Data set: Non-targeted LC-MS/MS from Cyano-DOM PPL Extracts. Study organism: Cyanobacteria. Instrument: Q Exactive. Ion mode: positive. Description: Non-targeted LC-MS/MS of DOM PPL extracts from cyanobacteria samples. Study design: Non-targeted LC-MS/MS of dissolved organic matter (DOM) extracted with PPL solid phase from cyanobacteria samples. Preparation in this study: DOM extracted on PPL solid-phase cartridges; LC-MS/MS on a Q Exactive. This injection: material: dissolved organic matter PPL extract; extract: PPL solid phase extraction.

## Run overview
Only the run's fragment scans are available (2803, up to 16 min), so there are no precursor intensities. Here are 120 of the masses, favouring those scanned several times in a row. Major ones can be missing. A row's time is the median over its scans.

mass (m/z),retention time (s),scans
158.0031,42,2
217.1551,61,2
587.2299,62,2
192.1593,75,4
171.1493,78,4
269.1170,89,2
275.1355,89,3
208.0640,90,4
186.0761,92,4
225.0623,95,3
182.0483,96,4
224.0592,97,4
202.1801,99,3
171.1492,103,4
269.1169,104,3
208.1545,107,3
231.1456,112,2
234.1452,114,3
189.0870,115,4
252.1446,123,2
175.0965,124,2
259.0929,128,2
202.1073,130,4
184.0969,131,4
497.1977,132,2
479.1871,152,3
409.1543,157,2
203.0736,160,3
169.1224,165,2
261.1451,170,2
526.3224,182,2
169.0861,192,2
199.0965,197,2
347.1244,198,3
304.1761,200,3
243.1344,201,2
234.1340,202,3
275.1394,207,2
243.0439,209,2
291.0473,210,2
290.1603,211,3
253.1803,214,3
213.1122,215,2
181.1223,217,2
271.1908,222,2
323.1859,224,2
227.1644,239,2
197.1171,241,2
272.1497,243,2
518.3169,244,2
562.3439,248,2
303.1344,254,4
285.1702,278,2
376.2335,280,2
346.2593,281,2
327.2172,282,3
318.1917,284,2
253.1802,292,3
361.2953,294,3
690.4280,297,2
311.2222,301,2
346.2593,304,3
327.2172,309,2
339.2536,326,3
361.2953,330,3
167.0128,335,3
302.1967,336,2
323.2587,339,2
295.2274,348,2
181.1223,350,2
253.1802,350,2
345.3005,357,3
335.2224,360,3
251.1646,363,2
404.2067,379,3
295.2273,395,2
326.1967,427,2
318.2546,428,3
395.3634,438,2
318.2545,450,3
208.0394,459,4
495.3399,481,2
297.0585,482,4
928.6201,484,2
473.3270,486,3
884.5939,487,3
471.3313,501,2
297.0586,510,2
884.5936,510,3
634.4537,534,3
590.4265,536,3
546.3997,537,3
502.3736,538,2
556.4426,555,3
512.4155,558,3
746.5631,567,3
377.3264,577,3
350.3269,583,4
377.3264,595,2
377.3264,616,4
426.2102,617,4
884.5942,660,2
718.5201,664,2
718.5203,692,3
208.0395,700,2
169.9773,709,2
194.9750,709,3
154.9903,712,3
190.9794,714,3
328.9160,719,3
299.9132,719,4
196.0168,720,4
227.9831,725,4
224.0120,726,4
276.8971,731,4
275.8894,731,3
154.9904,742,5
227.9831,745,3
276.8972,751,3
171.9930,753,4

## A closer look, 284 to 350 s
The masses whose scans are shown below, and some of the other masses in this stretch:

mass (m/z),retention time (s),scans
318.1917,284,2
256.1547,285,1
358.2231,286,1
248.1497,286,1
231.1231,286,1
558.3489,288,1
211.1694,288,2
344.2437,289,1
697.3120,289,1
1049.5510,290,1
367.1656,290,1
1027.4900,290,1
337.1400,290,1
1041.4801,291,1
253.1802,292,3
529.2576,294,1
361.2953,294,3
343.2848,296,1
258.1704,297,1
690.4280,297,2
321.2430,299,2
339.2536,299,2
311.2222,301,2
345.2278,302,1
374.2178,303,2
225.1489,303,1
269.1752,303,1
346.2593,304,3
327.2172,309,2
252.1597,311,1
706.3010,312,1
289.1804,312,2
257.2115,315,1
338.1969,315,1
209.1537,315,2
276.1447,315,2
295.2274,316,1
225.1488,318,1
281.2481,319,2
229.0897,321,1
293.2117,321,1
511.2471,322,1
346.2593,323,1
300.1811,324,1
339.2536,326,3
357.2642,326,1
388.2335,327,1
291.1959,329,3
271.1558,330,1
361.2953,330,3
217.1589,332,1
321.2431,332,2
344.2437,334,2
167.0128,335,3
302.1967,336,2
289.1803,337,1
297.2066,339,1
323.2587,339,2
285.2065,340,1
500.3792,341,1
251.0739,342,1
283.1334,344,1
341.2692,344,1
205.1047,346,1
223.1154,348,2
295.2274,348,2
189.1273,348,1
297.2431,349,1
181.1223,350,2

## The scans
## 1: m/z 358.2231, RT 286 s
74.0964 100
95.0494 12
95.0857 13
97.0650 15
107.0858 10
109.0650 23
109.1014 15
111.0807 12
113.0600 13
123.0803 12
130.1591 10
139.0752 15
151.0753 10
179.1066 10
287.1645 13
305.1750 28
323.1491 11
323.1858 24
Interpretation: Composition C18H32NO6+; not identified further. (p = 0.99).
Peak formulas, by exact mass: 95.0494 = C6H7O+; 95.0857 = C7H11+; 97.0650 = C6H9O+; 107.0858 = C8H11+; 109.0650 = C7H9O+; 109.1014 = C8H13+; 111.0807 = C7H11O+; 113.0600 = C6H9O2+; 123.0803 = C8H11O+; 139.0752 = C8H11O2+; 151.0753 = C9H11O2+; 179.1066 = C11H15O2+; 287.1645 = C18H23O3+; 305.1750 = C18H25O4+ (loss of 2 H2O + NH3); 323.1858 = C18H27O5+ (loss of H2O + NH3)

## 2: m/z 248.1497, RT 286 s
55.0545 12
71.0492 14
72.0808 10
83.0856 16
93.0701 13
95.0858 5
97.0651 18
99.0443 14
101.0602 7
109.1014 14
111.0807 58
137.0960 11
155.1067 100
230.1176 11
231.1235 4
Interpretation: Composition C11H22NO5+; not identified further. (p = 1.00).
Peak formulas, by exact mass: 55.0545 = C4H7+; 71.0492 = C4H7O+; 83.0856 = C6H11+; 93.0701 = C7H9+; 95.0858 = C7H11+; 97.0651 = C6H9O+; 99.0443 = C5H7O2+; 101.0602 = C5H9O2+; 109.1014 = C8H13+; 111.0807 = C7H11O+; 137.0960 = C9H13O+; 155.1067 = C9H15O2+ (loss of C2H7NO3)

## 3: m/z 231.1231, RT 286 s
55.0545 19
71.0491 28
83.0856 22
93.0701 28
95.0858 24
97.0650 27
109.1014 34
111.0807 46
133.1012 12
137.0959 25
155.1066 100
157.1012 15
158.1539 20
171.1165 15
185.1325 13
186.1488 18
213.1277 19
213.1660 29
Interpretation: Tentative composition C11H19O5+. (p = 0.61).
Peak formulas, by exact mass: 55.0545 = C4H7+; 71.0491 = C4H7O+; 83.0856 = C6H11+; 93.0701 = C7H9+; 95.0858 = C7H11+; 97.0650 = C6H9O+; 109.1014 = C8H13+; 111.0807 = C7H11O+; 133.1012 = C10H13+; 137.0959 = C9H13O+ (loss of C2H6O4); 155.1066 = C9H15O2+ (loss of C2H4O3)

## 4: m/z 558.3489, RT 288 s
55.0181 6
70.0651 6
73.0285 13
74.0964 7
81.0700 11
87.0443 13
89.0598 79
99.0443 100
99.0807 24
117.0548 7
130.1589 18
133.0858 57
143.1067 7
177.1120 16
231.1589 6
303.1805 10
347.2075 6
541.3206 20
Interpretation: C25H52NO12+; most likely C25H48O12 as [M+NH4]+. No structure assigned. (p = 0.97).
Peak formulas, by exact mass: 55.0181 = C3H3O+; 73.0285 = C3H5O2+; 81.0700 = C6H9+; 87.0443 = C4H7O2+; 89.0598 = C4H9O2+; 99.0443 = C5H7O2+; 99.0807 = C6H11O+; 117.0548 = C5H9O3+; 133.0858 = C6H13O3+; 143.1067 = C8H15O2+; 177.1120 = C8H17O4+; 231.1589 = C12H23O4+; 303.1805 = C15H27O6+; 541.3206 = C25H49O12+ (loss of NH3)

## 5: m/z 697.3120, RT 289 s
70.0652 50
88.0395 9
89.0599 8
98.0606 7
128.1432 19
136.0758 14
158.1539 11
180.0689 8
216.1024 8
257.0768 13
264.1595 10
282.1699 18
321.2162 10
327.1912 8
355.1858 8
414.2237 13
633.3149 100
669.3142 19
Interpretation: Precursor loses CO to 669.3142. Small ions: 158.1539 C9H20NO+, 136.0758 C8H10NO+, 128.1432 C8H18N+, 98.0606 C5H8NO+, 89.0599 C4H9O2+, 88.0395 C3H6NO2+, 70.0652 C4H8N+. Possible markers: 70.0652 (proline immonium). Ranked ion formulas (unconfirmed): C40H45N2O9+, score 0.09. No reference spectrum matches.

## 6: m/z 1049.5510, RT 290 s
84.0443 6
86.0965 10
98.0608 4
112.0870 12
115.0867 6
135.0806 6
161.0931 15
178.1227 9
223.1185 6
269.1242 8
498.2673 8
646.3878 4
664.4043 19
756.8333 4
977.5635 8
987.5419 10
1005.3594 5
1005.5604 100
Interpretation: Precursor loses CO2 to 1005.5604. Small ions: 135.0806 C9H11O+, 115.0867 C5H11N2O+, 112.0870 C5H10N3+, 86.0965 C5H12N+, 84.0443 C4H6NO+. Formula: undetermined. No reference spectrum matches.

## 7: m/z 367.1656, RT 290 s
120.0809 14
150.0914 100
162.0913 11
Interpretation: Composition C21H23N2O4+; not identified further. (p = 1.00).
Peak formulas, by exact mass: 120.0809 = C8H10N+; 150.0914 = C9H12NO+; 162.0913 = C10H12NO+

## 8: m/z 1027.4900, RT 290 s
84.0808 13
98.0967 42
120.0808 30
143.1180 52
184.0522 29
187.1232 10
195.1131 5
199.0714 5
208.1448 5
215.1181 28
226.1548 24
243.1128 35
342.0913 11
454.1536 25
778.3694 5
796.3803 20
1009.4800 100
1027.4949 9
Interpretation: Precursor loses H2O to 1009.4800. Small ions: 143.1180 C7H15N2O+, 120.0808 C8H10N+, 98.0967 C6H12N+, 84.0808 C5H10N+. Possible markers: 120.0808 (phenylalanine immonium). Formula: undetermined. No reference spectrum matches.

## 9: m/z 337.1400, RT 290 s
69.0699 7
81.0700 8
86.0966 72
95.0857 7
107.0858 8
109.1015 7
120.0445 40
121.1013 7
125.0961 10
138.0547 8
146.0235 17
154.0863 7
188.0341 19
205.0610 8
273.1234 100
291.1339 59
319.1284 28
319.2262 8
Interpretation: C16H21N2O6+; most likely C16H20N2O6 as [M+H]+. No structure assigned. (p = 1.00). Class: Carboxylic acids and derivatives.
Peak formulas, by exact mass: 69.0699 = C5H9+; 81.0700 = C6H9+; 86.0966 = C5H12N+; 95.0857 = C7H11+; 107.0858 = C8H11+; 109.1015 = C8H13+; 120.0445 = C7H6NO+; 121.1013 = C9H13+; 125.0961 = C8H13O+; 138.0547 = C7H8NO2+; 154.0863 = C8H12NO2+; 188.0341 = C10H6NO3+; 205.0610 = C10H9N2O3+; 273.1234 = C15H17N2O3+ (loss of CH2O2 + H2O); 291.1339 = C15H19N2O4+ (loss of CH2O2); 319.1284 = C16H19N2O5+ (loss of H2O)

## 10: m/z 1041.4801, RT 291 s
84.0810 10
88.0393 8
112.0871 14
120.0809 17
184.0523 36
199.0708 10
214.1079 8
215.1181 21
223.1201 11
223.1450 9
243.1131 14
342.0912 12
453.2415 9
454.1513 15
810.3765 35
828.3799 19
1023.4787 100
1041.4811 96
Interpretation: Composition C49H70ClN10O13+; not identified further. (p = 0.91).
Peak formulas, by exact mass: 84.0810 = C5H10N+; 88.0393 = C3H6NO2+; 112.0871 = C5H10N3+; 120.0809 = C8H10N+; 184.0523 = C9H11ClNO+; 215.1181 = C13H15N2O+; 1041.4811 = precursor

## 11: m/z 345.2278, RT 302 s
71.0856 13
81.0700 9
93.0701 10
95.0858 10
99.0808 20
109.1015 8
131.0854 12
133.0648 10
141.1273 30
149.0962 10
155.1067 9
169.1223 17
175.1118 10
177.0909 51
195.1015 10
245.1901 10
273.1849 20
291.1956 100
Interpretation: C18H33O6+; most likely C18H32O6 as [M+H]+. No structure assigned. (p = 0.93). Class: Fatty Acyls.
Peak formulas, by exact mass: 71.0856 = C5H11+; 81.0700 = C6H9+; 93.0701 = C7H9+; 95.0858 = C7H11+; 99.0808 = C6H11O+; 109.1015 = C8H13+; 131.0854 = C10H11+; 133.0648 = C9H9O+; 141.1273 = C9H17O+; 149.0962 = C10H13O+; 155.1067 = C9H15O2+; 169.1223 = C10H17O2+; 175.1118 = C12H15O+; 177.0909 = C11H13O2+; 245.1901 = C17H25O+; 273.1849 = C18H25O2+; 291.1956 = C18H27O3+ (loss of 3 H2O)

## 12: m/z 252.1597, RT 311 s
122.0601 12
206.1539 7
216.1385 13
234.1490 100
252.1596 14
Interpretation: C14H22NO3+; most likely C14H21NO3 as [M+H]+. No structure assigned. (p = 0.98).
Peak formulas, by exact mass: 122.0601 = C7H8NO+; 206.1539 = C13H20NO+ (loss of CH2O2); 216.1385 = C14H18NO+ (loss of 2 H2O); 234.1490 = C14H20NO2+ (loss of H2O); 252.1596 = precursor

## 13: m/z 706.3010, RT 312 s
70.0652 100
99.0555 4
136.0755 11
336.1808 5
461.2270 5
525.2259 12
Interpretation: Small ions: 70.0652 C4H8N+. Possible markers: 70.0652 (proline immonium). Ranked ion formulas (unconfirmed): C34H48N3O11S+, score 0.11. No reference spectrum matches.

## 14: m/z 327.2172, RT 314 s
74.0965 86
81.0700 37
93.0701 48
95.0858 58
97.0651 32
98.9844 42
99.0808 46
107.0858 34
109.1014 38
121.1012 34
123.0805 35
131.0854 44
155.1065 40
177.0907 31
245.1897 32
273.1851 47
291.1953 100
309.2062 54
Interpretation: C18H31O5+; most likely C18H30O5 as [M+H]+. No structure assigned. (p = 0.84).
Peak formulas, by exact mass: 81.0700 = C6H9+; 93.0701 = C7H9+; 95.0858 = C7H11+; 97.0651 = C6H9O+; 99.0808 = C6H11O+; 107.0858 = C8H11+; 109.1014 = C8H13+; 121.1012 = C9H13+; 123.0805 = C8H11O+; 131.0854 = C10H11+; 155.1065 = C9H15O2+; 177.0907 = C11H13O2+; 245.1897 = C17H25O+; 273.1851 = C18H25O2+ (loss of 3 H2O); 291.1953 = C18H27O3+ (loss of 2 H2O); 309.2062 = C18H29O4+ (loss of H2O)

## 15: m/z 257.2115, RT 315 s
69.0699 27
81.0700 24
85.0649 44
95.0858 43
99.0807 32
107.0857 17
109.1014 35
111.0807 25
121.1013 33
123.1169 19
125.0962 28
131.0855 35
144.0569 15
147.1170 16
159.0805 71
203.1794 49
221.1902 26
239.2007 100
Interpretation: Composition C15H29O3+; not identified further. (p = 0.99).
Peak formulas, by exact mass: 69.0699 = C5H9+; 81.0700 = C6H9+; 85.0649 = C5H9O+; 95.0858 = C7H11+; 99.0807 = C6H11O+; 107.0857 = C8H11+; 109.1014 = C8H13+; 111.0807 = C7H11O+; 121.1013 = C9H13+; 123.1169 = C9H15+; 125.0962 = C8H13O+; 131.0855 = C10H11+; 203.1794 = C15H23+ (loss of 3 H2O); 221.1902 = C15H25O+ (loss of 2 H2O); 239.2007 = C15H27O2+ (loss of H2O)

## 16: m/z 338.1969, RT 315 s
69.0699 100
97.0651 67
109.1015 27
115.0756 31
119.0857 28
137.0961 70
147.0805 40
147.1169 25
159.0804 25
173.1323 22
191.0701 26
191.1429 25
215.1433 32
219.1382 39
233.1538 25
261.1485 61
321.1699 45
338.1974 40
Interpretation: Composition C18H28NO5+; not identified further. (p = 1.00).
Peak formulas, by exact mass: 69.0699 = C5H9+; 97.0651 = C6H9O+; 109.1015 = C8H13+; 115.0756 = C6H11O2+; 119.0857 = C9H11+; 137.0961 = C9H13O+; 147.0805 = C10H11O+; 147.1169 = C11H15+; 159.0804 = C11H11O+; 173.1323 = C13H17+; 191.0701 = C11H11O3+; 191.1429 = C13H19O+; 215.1433 = C15H19O+; 219.1382 = C14H19O2+; 233.1538 = C15H21O2+; 261.1485 = C16H21O3+ (loss of C2H7NO2); 321.1699 = C18H25O5+ (loss of NH3); 338.1974 = precursor

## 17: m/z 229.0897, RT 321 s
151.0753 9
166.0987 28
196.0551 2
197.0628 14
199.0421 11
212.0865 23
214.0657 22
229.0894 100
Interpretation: C11H17O3S+; most likely C11H16O3S as [M+H]+. No structure assigned. (p = 0.96). Class: Benzene and substituted derivatives.
Peak formulas, by exact mass: 151.0753 = C9H11O2+ (loss of C2H6OS); 166.0987 = C10H14O2+•; 197.0628 = C10H13O2S+ (loss of CH4O); 199.0421 = C9H11O3S+ (loss of C2H6); 212.0865 = C11H16O2S+•; 214.0657 = C10H14O3S+•; 229.0894 = precursor

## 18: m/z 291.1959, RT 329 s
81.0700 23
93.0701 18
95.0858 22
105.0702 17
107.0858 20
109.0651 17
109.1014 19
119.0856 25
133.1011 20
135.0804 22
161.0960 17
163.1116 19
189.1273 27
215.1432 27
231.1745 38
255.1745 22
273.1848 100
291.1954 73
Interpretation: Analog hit: Dihydroartemisinin | CC1CCC2C(C)C(O)OC3OC4(C)CCC1C32OO4 | [M+H-2H2O]+ | delta +42.0470 | +C3H6. 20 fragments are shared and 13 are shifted. That gives C18H27O3+. The scaffold is a hypothesis.
Peak formulas, by exact mass: 81.0700 = C6H9+; 93.0701 = C7H9+; 95.0858 = C7H11+; 105.0702 = C8H9+; 107.0858 = C8H11+; 109.0651 = C7H9O+; 109.1014 = C8H13+; 119.0856 = C9H11+; 133.1011 = C10H13+; 135.0804 = C9H11O+; 161.0960 = C11H13O+; 163.1116 = C11H15O+; 189.1273 = C13H17O+; 215.1432 = C15H19O+ (loss of C3H8O2); 231.1745 = C16H23O+ (loss of C2H4O2); 255.1745 = C18H23O+ (loss of 2 H2O); 273.1848 = C18H25O2+ (loss of H2O); 291.1954 = precursor

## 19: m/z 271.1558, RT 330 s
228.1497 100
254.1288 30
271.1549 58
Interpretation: C15H19N4O+; most likely C15H18N4O as [M+H]+. No structure assigned. (p = 0.95).
Peak formulas, by exact mass: 228.1497 = C14H18N3+ (loss of HNCO); 254.1288 = C15H16N3O+ (loss of NH3); 271.1549 = precursor

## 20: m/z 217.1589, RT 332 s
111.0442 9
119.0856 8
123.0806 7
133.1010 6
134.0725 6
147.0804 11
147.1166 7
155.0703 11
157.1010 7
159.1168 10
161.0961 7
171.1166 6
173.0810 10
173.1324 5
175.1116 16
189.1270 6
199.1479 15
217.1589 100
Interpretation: Composition C15H21O+; not identified further. (p = 0.97).
Peak formulas, by exact mass: 119.0856 = C9H11+ (loss of C6H10O); 123.0806 = C8H11O+ (loss of C7H10); 133.1010 = C10H13+ (loss of C5H8O); 134.0725 = C9H10O+•; 147.0804 = C10H11O+ (loss of C5H10); 147.1166 = C11H15+ (loss of C4H6O); 157.1010 = C12H13+ (loss of C3H8O); 159.1168 = C12H15+ (loss of C3H6O); 161.0961 = C11H13O+ (loss of C4H8); 171.1166 = C13H15+ (loss of C2H6O); 173.1324 = C13H17+ (loss of C2H4O); 175.1116 = C12H15O+ (loss of C3H6); 189.1270 = C13H17O+ (loss of C2H4); 199.1479 = C15H19+ (loss of H2O); 217.1589 = precursor

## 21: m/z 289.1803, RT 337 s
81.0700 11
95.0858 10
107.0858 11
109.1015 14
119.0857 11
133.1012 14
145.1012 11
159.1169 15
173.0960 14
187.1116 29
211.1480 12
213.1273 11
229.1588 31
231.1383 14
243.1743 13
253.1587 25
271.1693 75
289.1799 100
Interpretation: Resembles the [M+H]+ spectrum of Medrysone (CC(=O)C1CCC2C3CC(C)C4=CC(=O)CCC4(C)C3C(O)CC12C, m/z 345.2424); the precursor differs by -C4H8. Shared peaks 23, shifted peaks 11. That gives C18H24O3 ([M+H]+). The link is tentative.
Peak formulas, by exact mass: 81.0700 = C6H9+; 95.0858 = C7H11+; 107.0858 = C8H11+; 109.1015 = C8H13+; 119.0857 = C9H11+; 133.1012 = C10H13+; 145.1012 = C11H13+; 159.1169 = C12H15+; 187.1116 = C13H15O+; 211.1480 = C16H19+ (loss of C2H6O3); 213.1273 = C15H17O+ (loss of C3H8O2); 229.1588 = C16H21O+ (loss of C2H4O2); 243.1743 = C17H23O+ (loss of CH2O2); 253.1587 = C18H21O+ (loss of 2 H2O); 271.1693 = C18H23O2+ (loss of H2O); 289.1799 = precursor

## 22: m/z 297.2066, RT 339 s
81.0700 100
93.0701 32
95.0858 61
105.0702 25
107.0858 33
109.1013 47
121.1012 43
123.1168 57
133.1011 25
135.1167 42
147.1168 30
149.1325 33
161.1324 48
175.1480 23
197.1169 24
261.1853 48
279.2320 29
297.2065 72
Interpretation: Composition C17H29O4+; not identified further. (p = 0.94).
Peak formulas, by exact mass: 81.0700 = C6H9+; 93.0701 = C7H9+; 95.0858 = C7H11+; 105.0702 = C8H9+; 107.0858 = C8H11+; 109.1013 = C8H13+; 121.1012 = C9H13+; 123.1168 = C9H15+; 133.1011 = C10H13+; 135.1167 = C10H15+; 147.1168 = C11H15+; 149.1325 = C11H17+; 161.1324 = C12H17+; 175.1480 = C13H19+; 197.1169 = C11H17O3+; 261.1853 = C17H25O2+ (loss of 2 H2O); 297.2065 = precursor

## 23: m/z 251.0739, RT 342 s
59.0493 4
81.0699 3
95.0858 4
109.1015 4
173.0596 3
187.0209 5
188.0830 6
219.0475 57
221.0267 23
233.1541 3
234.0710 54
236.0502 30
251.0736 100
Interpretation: C13H15O3S+; most likely C13H14O3S as [M+H]+. No structure assigned. (p = 0.98).
Peak formulas, by exact mass: 59.0493 = C3H7O+; 81.0699 = C6H9+; 95.0858 = C7H11+; 173.0596 = C11H9O2+ (loss of C2H6OS); 187.0209 = C11H7OS+; 188.0830 = C12H12O2+•; 219.0475 = C12H11O2S+ (loss of CH4O); 221.0267 = C11H9O3S+ (loss of C2H6); 234.0710 = C13H14O2S+•; 236.0502 = C12H12O3S+•; 251.0736 = precursor
Candidates for C13H14O3S [M+H]+, with the chance of each: 0.34 Dichocetide B, COc1cc([S+](C)[O-])c(OC)c2ccccc12; 0.66 none of these

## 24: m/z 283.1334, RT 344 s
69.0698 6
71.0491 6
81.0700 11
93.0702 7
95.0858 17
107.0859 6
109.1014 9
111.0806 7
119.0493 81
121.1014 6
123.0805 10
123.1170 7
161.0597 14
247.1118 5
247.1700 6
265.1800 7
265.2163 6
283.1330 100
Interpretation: Composition C18H19O3+; not identified further. (p = 0.97).
Peak formulas, by exact mass: 69.0698 = C5H9+; 71.0491 = C4H7O+; 81.0700 = C6H9+; 93.0702 = C7H9+; 95.0858 = C7H11+; 107.0859 = C8H11+; 109.1014 = C8H13+; 111.0806 = C7H11O+; 119.0493 = C8H7O+; 121.1014 = C9H13+; 123.0805 = C8H11O+; 161.0597 = C10H9O2+; 247.1118 = C18H15O+ (loss of 2 H2O); 283.1330 = precursor

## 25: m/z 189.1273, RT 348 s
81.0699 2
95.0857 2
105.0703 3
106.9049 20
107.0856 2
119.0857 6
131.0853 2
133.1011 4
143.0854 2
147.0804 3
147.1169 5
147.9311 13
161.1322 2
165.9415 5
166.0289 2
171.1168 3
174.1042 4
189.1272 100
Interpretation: Tentative composition C13H17O+.

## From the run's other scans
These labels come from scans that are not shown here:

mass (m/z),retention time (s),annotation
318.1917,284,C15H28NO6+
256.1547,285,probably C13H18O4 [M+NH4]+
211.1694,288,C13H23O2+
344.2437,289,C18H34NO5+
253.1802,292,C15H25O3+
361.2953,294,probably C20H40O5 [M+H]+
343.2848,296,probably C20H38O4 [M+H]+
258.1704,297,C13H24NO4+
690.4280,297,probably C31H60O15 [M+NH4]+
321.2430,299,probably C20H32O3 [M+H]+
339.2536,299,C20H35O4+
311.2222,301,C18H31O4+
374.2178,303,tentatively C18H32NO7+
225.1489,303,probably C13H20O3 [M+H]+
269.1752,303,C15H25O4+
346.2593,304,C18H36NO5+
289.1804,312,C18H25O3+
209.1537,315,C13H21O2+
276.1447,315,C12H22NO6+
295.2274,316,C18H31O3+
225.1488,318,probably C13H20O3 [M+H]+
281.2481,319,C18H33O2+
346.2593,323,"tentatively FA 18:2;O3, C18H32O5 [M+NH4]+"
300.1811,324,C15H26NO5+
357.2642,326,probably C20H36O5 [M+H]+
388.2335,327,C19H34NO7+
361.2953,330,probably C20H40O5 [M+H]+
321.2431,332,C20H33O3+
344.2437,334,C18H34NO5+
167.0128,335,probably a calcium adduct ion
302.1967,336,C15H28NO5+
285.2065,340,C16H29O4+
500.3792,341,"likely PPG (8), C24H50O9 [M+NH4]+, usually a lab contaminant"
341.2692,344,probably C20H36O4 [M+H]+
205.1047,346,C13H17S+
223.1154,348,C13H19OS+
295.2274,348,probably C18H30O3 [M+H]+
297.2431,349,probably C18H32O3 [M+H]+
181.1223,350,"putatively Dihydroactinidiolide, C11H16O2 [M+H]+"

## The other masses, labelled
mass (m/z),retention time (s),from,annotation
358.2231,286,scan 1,C18H32NO6+
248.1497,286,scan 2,C11H22NO5+
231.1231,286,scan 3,tentatively C11H19O5+
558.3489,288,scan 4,probably C25H48O12 [M+NH4]+
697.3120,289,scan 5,unknown
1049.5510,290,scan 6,unknown
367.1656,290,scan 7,C21H23N2O4+
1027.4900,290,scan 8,unknown
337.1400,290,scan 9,probably C16H20N2O6 [M+H]+
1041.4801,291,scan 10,C49H70ClN10O13+
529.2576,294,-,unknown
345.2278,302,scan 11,probably C18H32O6 [M+H]+
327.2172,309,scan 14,probably C18H30O5 [M+H]+
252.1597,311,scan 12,probably C14H21NO3 [M+H]+
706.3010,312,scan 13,unknown
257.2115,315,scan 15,C15H29O3+
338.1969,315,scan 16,C18H28NO5+
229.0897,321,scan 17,probably C11H16O3S [M+H]+
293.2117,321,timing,probably [M+H-2H2O]+ of the molecule that gives 346.2593 (tentatively FA 18:2;O3)
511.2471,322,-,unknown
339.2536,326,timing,probably [M+H-H2O]+ of the molecule that gives 357.2642 (C20H36O5)
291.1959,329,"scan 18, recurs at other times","C18H27O3+ (perhaps background, or a peak's tail)"
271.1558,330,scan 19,probably C15H18N4O [M+H]+
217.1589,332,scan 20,C15H21O+
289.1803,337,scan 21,probably C18H24O3 [M+H]+
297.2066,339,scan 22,C17H29O4+
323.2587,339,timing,probably [M+H-H2O]+ of the molecule that gives 341.2692 (C20H36O4)
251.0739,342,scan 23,probably C13H14O3S [M+H]+
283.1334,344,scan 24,C18H19O3+
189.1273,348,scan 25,tentatively C13H17O+

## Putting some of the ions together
- At 323 s, 2 masses probably come from one molecule, tentatively FA 18:2;O3 (C18H32O5): 346.2593 [M+NH4]+ and 293.2117 [M+H-2H2O]+.
- At 326 s, 2 masses probably come from one molecule, C20H36O5: 357.2642 [M+H]+ and 339.2536 [M+H-H2O]+.
- At 344 s, 2 masses probably come from one molecule, C20H36O4: 341.2692 [M+H]+ and 323.2587 [M+H-H2O]+.